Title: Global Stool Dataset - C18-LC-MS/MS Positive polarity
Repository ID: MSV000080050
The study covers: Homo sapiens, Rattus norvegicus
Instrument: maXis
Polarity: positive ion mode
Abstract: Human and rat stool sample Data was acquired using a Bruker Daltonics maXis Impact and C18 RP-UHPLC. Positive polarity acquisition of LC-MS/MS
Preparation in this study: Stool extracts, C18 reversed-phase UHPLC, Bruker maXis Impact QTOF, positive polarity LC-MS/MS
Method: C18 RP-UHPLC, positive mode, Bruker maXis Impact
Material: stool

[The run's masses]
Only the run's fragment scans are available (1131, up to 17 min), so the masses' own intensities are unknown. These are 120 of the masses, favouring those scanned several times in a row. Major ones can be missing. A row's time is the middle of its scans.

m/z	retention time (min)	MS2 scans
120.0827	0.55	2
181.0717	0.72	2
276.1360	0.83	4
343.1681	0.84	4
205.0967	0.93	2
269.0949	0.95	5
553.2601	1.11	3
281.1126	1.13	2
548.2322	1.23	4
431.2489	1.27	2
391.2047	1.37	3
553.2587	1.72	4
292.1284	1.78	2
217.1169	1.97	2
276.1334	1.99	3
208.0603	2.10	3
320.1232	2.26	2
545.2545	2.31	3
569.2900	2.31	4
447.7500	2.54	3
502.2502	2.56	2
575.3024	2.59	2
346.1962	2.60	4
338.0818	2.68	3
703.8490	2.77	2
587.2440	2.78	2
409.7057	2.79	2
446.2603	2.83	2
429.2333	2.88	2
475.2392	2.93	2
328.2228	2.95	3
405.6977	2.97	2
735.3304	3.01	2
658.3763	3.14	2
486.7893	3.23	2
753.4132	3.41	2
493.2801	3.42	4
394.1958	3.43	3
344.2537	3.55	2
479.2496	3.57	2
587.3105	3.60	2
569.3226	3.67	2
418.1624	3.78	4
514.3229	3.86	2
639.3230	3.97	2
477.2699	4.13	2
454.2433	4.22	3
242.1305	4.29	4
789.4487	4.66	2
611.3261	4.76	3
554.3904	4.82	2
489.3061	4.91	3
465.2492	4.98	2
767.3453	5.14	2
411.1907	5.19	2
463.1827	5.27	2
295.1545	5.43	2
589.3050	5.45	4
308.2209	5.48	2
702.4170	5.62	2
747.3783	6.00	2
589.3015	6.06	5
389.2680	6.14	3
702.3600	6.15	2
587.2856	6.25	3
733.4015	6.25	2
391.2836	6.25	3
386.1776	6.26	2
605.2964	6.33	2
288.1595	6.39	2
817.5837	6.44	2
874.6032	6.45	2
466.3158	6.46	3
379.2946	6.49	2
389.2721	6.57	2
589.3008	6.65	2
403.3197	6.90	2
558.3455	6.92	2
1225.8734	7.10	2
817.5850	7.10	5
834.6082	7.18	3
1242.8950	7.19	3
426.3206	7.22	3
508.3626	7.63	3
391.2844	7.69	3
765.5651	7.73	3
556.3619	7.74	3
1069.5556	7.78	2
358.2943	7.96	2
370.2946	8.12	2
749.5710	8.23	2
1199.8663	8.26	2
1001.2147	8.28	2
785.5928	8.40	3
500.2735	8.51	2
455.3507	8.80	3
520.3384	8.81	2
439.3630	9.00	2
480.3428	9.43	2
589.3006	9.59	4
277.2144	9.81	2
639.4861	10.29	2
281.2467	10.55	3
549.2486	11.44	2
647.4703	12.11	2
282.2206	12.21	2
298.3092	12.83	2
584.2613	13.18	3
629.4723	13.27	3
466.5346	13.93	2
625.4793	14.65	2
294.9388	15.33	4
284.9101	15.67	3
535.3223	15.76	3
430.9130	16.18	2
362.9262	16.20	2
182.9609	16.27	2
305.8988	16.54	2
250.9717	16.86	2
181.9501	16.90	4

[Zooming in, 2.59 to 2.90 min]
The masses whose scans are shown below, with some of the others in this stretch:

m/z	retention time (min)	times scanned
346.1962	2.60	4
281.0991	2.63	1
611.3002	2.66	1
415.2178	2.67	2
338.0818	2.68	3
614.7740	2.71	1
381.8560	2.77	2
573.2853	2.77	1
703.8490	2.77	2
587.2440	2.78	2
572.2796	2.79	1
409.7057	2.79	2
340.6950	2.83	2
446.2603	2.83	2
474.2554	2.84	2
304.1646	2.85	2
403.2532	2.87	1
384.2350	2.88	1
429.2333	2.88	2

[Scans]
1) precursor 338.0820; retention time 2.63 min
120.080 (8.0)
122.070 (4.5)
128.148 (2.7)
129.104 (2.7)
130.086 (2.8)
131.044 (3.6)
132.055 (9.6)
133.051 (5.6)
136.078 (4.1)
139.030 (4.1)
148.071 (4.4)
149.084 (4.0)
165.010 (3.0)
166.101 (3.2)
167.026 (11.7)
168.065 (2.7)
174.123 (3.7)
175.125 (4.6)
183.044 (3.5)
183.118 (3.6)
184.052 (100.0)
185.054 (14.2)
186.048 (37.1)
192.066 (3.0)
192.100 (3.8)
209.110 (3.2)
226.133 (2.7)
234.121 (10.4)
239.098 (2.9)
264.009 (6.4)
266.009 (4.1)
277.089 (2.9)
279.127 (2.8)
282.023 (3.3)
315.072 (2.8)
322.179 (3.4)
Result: Ion formula probably C13H21ClNO5S+.
Peak formulas, by exact mass: 264.009 = C9H11ClNO4S+; 184.052 = C9H11ClNO+; 175.125 = C10H20Cl+; 167.026 = C9H8ClO+; 139.030 = C8H8Cl+; 136.078 = C5H14NOS+; 120.080 = C8H10N+

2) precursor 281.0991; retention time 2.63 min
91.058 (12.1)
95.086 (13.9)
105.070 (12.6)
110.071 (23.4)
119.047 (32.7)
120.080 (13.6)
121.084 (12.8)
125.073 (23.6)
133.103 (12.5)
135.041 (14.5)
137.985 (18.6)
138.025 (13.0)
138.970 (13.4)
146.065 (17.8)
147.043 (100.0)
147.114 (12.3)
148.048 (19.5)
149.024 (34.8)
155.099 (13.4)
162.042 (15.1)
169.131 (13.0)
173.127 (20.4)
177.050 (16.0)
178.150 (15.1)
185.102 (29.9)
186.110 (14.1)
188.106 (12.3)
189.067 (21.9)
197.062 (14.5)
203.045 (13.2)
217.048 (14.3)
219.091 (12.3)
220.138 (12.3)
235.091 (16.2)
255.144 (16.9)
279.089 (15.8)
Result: Mass differences fit C6H10O4 to 135.041, C6H10O5 to 119.047. Small ions: 120.080 C8H10N+, 105.070 C8H9+, 95.086 C7H11+.

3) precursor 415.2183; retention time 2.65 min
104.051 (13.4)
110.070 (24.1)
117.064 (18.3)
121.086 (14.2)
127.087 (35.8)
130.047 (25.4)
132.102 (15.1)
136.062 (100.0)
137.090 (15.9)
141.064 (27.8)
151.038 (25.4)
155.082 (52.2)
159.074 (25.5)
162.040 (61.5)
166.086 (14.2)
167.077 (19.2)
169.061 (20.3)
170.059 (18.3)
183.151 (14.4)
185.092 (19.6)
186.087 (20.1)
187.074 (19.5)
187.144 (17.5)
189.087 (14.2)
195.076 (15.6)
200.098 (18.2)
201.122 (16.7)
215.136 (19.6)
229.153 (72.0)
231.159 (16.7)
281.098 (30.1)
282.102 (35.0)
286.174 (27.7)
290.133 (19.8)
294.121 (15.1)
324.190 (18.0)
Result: Mass differences fit C5H7NO3 to 286.174. Small ions: 132.102 C6H14NO2+, 127.087 C6H11N2O+, 121.086 C5H13O3+, 110.070 C5H8N3+. Commonly read as 110.070 (histidine immonium), though other structures fit.

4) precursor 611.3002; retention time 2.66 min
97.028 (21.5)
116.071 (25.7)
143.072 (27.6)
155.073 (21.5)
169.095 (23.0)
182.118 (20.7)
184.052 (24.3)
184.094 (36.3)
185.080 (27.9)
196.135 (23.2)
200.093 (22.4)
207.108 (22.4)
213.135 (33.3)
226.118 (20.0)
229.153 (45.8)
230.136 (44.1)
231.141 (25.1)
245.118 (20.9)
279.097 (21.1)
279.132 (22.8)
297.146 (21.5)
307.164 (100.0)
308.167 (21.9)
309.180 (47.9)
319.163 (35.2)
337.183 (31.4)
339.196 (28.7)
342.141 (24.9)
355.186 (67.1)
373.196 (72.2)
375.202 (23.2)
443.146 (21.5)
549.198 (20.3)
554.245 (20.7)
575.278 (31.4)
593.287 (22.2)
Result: Mass differences fit H2O to 593.287, 2 H2O to 575.278. Small ions: 116.071 C5H10NO2+.

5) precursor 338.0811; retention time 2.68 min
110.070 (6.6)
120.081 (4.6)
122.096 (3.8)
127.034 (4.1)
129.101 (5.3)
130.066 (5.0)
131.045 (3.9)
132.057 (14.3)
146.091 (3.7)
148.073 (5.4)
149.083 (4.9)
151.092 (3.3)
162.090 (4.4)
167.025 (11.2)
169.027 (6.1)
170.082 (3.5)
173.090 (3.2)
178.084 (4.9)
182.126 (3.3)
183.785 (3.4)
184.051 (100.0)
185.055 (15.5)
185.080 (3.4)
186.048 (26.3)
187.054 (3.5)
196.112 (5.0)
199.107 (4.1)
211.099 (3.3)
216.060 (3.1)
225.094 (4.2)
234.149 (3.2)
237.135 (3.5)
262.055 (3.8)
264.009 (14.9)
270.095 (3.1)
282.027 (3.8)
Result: Ion formula probably C13H21ClNO5S+.
Peak formulas, by exact mass: 264.009 = C9H11ClNO4S+; 225.094 = C12H17O2S+; 186.048 = C12H10S+•; 184.051 = C9H11ClNO+; 167.025 = C9H8ClO+; 132.057 = C6H11ClN+; 130.066 = C9H8N+; 120.081 = C8H10N+

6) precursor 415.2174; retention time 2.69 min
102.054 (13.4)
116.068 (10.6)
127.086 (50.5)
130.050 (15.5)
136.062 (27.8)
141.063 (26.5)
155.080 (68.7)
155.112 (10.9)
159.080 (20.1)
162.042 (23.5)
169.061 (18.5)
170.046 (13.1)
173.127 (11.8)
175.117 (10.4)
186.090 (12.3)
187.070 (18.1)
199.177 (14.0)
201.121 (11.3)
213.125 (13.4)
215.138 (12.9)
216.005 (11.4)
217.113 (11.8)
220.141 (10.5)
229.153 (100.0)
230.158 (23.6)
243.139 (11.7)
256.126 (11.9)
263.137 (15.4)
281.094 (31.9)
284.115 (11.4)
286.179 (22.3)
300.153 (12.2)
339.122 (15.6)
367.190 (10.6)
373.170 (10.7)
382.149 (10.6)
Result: Mass differences fit C3H6 to 373.170. Small ions: 130.050 C5H8NO3+, 102.054 C4H8NO2+.

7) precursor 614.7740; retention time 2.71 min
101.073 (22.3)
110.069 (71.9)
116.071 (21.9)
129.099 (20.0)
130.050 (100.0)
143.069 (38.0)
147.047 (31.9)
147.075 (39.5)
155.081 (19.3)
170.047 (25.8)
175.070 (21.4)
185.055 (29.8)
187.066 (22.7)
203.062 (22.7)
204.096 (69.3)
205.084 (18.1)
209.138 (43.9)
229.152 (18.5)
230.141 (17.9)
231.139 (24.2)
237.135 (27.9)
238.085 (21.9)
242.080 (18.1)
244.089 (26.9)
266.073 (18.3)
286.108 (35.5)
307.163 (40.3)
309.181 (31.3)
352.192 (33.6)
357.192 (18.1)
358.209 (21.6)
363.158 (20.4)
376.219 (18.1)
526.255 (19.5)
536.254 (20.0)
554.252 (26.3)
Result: Small ions: 147.075 C5H11N2O3+, 130.050 C5H8NO3+, 116.071 C5H10NO2+.

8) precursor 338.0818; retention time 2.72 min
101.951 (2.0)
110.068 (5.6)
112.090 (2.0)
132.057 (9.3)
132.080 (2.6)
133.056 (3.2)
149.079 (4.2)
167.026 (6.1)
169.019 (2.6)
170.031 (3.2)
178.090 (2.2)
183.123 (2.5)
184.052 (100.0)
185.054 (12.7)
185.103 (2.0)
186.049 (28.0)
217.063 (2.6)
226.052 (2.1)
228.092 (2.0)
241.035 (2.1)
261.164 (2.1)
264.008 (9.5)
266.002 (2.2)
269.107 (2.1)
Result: Ion formula probably C13H21ClNO5S+.
Peak formulas, by exact mass: 264.008 = C9H11ClNO4S+; 186.049 = C12H10S+•; 184.052 = C9H11ClNO+; 167.026 = C9H8ClO+; 132.057 = C6H11ClN+

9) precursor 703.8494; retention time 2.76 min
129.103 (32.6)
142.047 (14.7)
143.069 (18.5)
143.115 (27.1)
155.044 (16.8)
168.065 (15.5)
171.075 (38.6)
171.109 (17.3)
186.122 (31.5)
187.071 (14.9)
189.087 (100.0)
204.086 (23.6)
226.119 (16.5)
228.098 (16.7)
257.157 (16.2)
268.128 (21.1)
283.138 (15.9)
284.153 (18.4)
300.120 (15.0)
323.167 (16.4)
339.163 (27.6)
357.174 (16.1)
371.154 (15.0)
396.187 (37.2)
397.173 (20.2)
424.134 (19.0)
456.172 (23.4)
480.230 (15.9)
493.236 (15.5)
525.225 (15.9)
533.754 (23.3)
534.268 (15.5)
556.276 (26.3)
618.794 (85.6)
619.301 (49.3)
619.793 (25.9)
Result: Small ions: 155.044 C6H7N2O3+, 129.103 C6H13N2O+.

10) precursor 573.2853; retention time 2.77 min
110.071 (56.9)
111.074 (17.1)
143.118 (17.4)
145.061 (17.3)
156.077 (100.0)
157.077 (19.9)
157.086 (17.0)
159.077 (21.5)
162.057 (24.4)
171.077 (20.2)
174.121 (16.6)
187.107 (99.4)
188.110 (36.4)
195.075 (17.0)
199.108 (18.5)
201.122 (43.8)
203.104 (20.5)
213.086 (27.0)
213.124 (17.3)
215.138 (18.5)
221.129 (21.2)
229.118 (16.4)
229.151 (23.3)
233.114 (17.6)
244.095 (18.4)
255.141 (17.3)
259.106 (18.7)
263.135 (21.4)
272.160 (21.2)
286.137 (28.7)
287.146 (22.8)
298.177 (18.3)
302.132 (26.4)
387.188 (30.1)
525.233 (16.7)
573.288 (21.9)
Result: Ion formula probably C24H41N6O10+. The call may need more than this one scan.
Peak formulas, by exact mass: 573.288 = precursor; 272.160 = C12H22N3O4+; 263.135 = C9H19N4O5+; 259.106 = C14H15N2O3+; 255.141 = C6H19N6O5+; 233.114 = C10H13N6O+; 221.129 = C12H17N2O2+; 215.138 = C10H19N2O3+; 213.124 = C10H17N2O3+; 213.086 = C9H13N2O4+; 203.104 = C9H11N6+; 201.122 = C9H17N2O3+; 199.108 = C9H15N2O3+; 195.075 = C9H11N2O3+; 187.107 = C8H15N2O3+; 171.077 = C7H11N2O3+; 159.077 = C6H11N2O3+; 157.086 = C8H13O3+; 156.077 = C6H10N3O2+; 145.061 = C5H9N2O3+; 143.118 = C7H15N2O+; 110.071 = C5H8N3+

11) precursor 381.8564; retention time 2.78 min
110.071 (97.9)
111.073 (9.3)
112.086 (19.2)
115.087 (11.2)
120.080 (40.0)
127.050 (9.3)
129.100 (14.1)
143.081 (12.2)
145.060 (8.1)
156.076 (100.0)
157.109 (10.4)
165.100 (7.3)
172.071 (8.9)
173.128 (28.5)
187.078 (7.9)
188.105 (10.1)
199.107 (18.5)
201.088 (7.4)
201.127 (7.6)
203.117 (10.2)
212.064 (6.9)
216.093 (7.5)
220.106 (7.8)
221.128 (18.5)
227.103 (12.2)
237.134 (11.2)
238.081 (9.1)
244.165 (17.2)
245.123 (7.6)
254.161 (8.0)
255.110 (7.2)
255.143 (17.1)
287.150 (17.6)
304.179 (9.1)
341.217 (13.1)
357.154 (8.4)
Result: Small ions: 143.081 C6H11N2O2+, 120.080 C8H10N+, 115.087 C5H11N2O+. Commonly read as 120.080 (phenylalanine immonium), though other structures fit.

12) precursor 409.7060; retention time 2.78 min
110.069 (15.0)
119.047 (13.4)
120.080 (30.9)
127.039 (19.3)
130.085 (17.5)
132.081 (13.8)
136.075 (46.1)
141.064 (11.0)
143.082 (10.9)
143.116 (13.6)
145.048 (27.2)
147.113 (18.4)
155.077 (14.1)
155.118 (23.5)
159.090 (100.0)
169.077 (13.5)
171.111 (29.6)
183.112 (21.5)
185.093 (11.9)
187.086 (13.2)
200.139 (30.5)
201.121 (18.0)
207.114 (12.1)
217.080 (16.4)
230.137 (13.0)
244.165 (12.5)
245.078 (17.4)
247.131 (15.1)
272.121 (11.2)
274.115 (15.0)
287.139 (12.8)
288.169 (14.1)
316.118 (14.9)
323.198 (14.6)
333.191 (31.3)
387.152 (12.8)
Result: Small ions: 132.081 C9H10N+, 120.080 C8H10N+. Commonly read as 120.080 (phenylalanine immonium), though other structures fit.

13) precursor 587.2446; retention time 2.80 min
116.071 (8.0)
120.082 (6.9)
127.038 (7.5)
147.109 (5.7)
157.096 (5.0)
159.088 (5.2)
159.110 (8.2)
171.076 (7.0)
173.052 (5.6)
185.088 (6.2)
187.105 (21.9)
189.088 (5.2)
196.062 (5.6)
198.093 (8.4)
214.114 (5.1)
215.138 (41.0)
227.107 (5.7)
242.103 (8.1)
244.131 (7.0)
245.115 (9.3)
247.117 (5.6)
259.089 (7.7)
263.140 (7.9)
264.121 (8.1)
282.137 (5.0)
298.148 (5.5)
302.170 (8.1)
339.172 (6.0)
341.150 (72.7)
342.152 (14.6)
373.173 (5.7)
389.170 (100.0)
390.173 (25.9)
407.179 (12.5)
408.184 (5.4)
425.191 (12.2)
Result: Mass differences fit C6H10O5 to 425.191, C6H12O6 to 407.179. Small ions: 116.071 C5H10NO2+.

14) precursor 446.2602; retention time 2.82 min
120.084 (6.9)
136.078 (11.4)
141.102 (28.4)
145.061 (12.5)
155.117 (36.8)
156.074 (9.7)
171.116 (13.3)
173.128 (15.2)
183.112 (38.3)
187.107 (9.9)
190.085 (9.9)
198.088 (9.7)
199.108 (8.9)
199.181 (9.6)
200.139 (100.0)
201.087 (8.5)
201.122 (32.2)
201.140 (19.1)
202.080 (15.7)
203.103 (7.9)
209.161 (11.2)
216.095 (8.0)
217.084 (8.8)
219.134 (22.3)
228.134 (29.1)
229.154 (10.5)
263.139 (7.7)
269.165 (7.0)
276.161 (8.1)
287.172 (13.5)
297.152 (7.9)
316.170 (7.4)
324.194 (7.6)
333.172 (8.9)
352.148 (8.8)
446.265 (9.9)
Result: Unknown.

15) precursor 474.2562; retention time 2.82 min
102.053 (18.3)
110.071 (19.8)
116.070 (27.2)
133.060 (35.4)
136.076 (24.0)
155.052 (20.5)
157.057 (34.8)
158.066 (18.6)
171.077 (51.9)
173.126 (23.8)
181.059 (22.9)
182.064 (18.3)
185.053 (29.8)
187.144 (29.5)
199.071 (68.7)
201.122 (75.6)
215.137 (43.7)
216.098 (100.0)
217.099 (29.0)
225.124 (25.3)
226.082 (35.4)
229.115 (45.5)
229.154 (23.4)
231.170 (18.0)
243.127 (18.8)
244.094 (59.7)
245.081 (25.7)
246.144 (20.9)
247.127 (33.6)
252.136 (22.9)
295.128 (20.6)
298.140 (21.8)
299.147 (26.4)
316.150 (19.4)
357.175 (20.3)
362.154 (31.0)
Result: Ion formula probably C20H36N5O8+. This scan alone may not settle the call.
Peak formulas, by exact mass: 362.154 = C14H24N3O8+; 357.175 = C15H25N4O6+; 316.150 = C13H22N3O6+; 299.147 = C15H23O6+; 295.128 = C14H19N2O5+; 247.127 = C10H19N2O5+; 246.144 = C10H20N3O4+; 231.170 = C11H23N2O3+; 229.154 = C11H21N2O3+; 229.115 = C8H15N5O3+•; 226.082 = C9H12N3O4+; 225.124 = C11H17N2O3+; 216.098 = C8H14N3O4+; 201.122 = C9H17N2O3+; 199.071 = C8H11N2O4+; 187.144 = C9H19N2O2+; 182.064 = C5H12NO6+; 171.077 = C7H11N2O3+; 136.076 = C8H10NO+; 133.060 = C4H9N2O3+; 116.070 = C5H10NO2+; 110.071 = C5H8N3+

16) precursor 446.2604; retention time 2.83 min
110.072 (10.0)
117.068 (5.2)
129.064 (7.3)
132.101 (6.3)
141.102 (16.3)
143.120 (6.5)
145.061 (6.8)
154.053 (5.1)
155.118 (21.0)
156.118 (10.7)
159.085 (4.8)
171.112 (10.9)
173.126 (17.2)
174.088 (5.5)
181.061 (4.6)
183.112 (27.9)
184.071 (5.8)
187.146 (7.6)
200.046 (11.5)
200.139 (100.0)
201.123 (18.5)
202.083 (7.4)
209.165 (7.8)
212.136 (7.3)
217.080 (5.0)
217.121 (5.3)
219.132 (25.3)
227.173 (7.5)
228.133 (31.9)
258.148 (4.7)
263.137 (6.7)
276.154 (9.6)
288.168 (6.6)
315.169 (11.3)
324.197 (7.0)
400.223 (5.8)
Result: Ion formula probably C19H36N5O7+.
Peak formulas, by exact mass: 315.169 = C18H23N2O3+; 276.154 = C11H22N3O5+; 258.148 = C16H20NO2+; 228.133 = C10H18N3O3+; 217.121 = C14H17O2+; 209.165 = C12H21N2O+; 202.083 = C7H12N3O4+; 201.123 = C9H17N2O3+; 200.139 = C9H18N3O2+; 200.046 = C10H6N3O2+; 184.071 = C7H10N3O3+; 183.112 = C9H15N2O2+; 181.061 = C8H9N2O3+; 174.088 = C6H12N3O3+; 171.112 = C8H15N2O2+; 155.118 = C8H15N2O+; 145.061 = C5H9N2O3+; 141.102 = C7H13N2O+; 132.101 = C6H14NO2+
Ranked candidates for C19H35N5O7 [M+H]+: CCC(C)C(NC(=O)C(N)CC(N)=O)C(=O)NC(CO)C(=O)NC(CC(C)C)C(=O)O 23%; none of these 77%

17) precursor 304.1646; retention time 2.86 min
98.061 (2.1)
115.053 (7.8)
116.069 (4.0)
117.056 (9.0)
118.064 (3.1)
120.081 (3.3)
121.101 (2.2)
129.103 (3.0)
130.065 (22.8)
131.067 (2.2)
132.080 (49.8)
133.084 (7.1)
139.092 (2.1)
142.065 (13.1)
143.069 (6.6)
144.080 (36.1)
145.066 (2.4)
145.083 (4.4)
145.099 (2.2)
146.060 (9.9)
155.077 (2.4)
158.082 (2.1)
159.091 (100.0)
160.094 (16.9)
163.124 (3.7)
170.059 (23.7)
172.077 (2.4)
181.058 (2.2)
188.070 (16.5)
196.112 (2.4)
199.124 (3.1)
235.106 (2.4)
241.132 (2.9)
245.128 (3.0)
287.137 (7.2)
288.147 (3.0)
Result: [M+H]+ of C16H21N3O3; probably tryptophylvaline, CC(C)C(NC(=O)C(N)Cc1c[nH]c2ccccc12)C(=O)O or a near isomer.
Peak formulas, by exact mass: 287.137 = C16H19N2O3+; 188.070 = C11H10NO2+; 170.059 = C11H8NO+; 159.091 = C10H11N2+; 146.060 = C9H8NO+; 144.080 = C10H10N+; 142.065 = C10H8N+; 132.080 = C9H10N+; 130.065 = C9H8N+; 116.069 = C5H10NO2+; 115.053 = C9H7+

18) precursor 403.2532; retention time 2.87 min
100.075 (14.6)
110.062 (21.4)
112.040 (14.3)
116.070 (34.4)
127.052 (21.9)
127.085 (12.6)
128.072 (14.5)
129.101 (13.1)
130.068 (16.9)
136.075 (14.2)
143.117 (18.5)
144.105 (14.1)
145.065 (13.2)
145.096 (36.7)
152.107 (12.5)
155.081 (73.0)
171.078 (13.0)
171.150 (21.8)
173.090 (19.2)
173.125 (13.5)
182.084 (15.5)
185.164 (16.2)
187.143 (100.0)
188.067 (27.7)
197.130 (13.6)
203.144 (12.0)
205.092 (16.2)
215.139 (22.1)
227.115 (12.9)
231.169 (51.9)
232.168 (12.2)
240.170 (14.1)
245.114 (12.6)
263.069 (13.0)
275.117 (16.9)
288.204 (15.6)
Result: Small ions: 171.150 C9H19N2O+, 145.096 C6H13N2O2+, 116.070 C5H10NO2+.

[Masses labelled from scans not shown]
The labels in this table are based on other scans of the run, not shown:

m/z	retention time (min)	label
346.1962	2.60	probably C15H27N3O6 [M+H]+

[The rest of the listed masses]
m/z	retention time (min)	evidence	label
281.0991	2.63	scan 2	not assigned
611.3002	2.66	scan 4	not assigned
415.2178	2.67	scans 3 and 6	not assigned
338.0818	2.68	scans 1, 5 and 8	tentatively C13H21ClNO5S+
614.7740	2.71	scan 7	not assigned
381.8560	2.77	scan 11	not assigned
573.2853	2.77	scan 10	tentatively C24H41N6O10+
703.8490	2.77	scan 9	not assigned
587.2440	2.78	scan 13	not assigned
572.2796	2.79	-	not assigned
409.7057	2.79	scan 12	not assigned
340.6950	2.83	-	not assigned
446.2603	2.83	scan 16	tentatively C19H36N5O7+
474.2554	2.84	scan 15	tentatively C20H36N5O8+
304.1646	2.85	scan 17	likely tryptophylvaline or an isomer, C16H21N3O3 [M+H]+
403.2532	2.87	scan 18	not assigned
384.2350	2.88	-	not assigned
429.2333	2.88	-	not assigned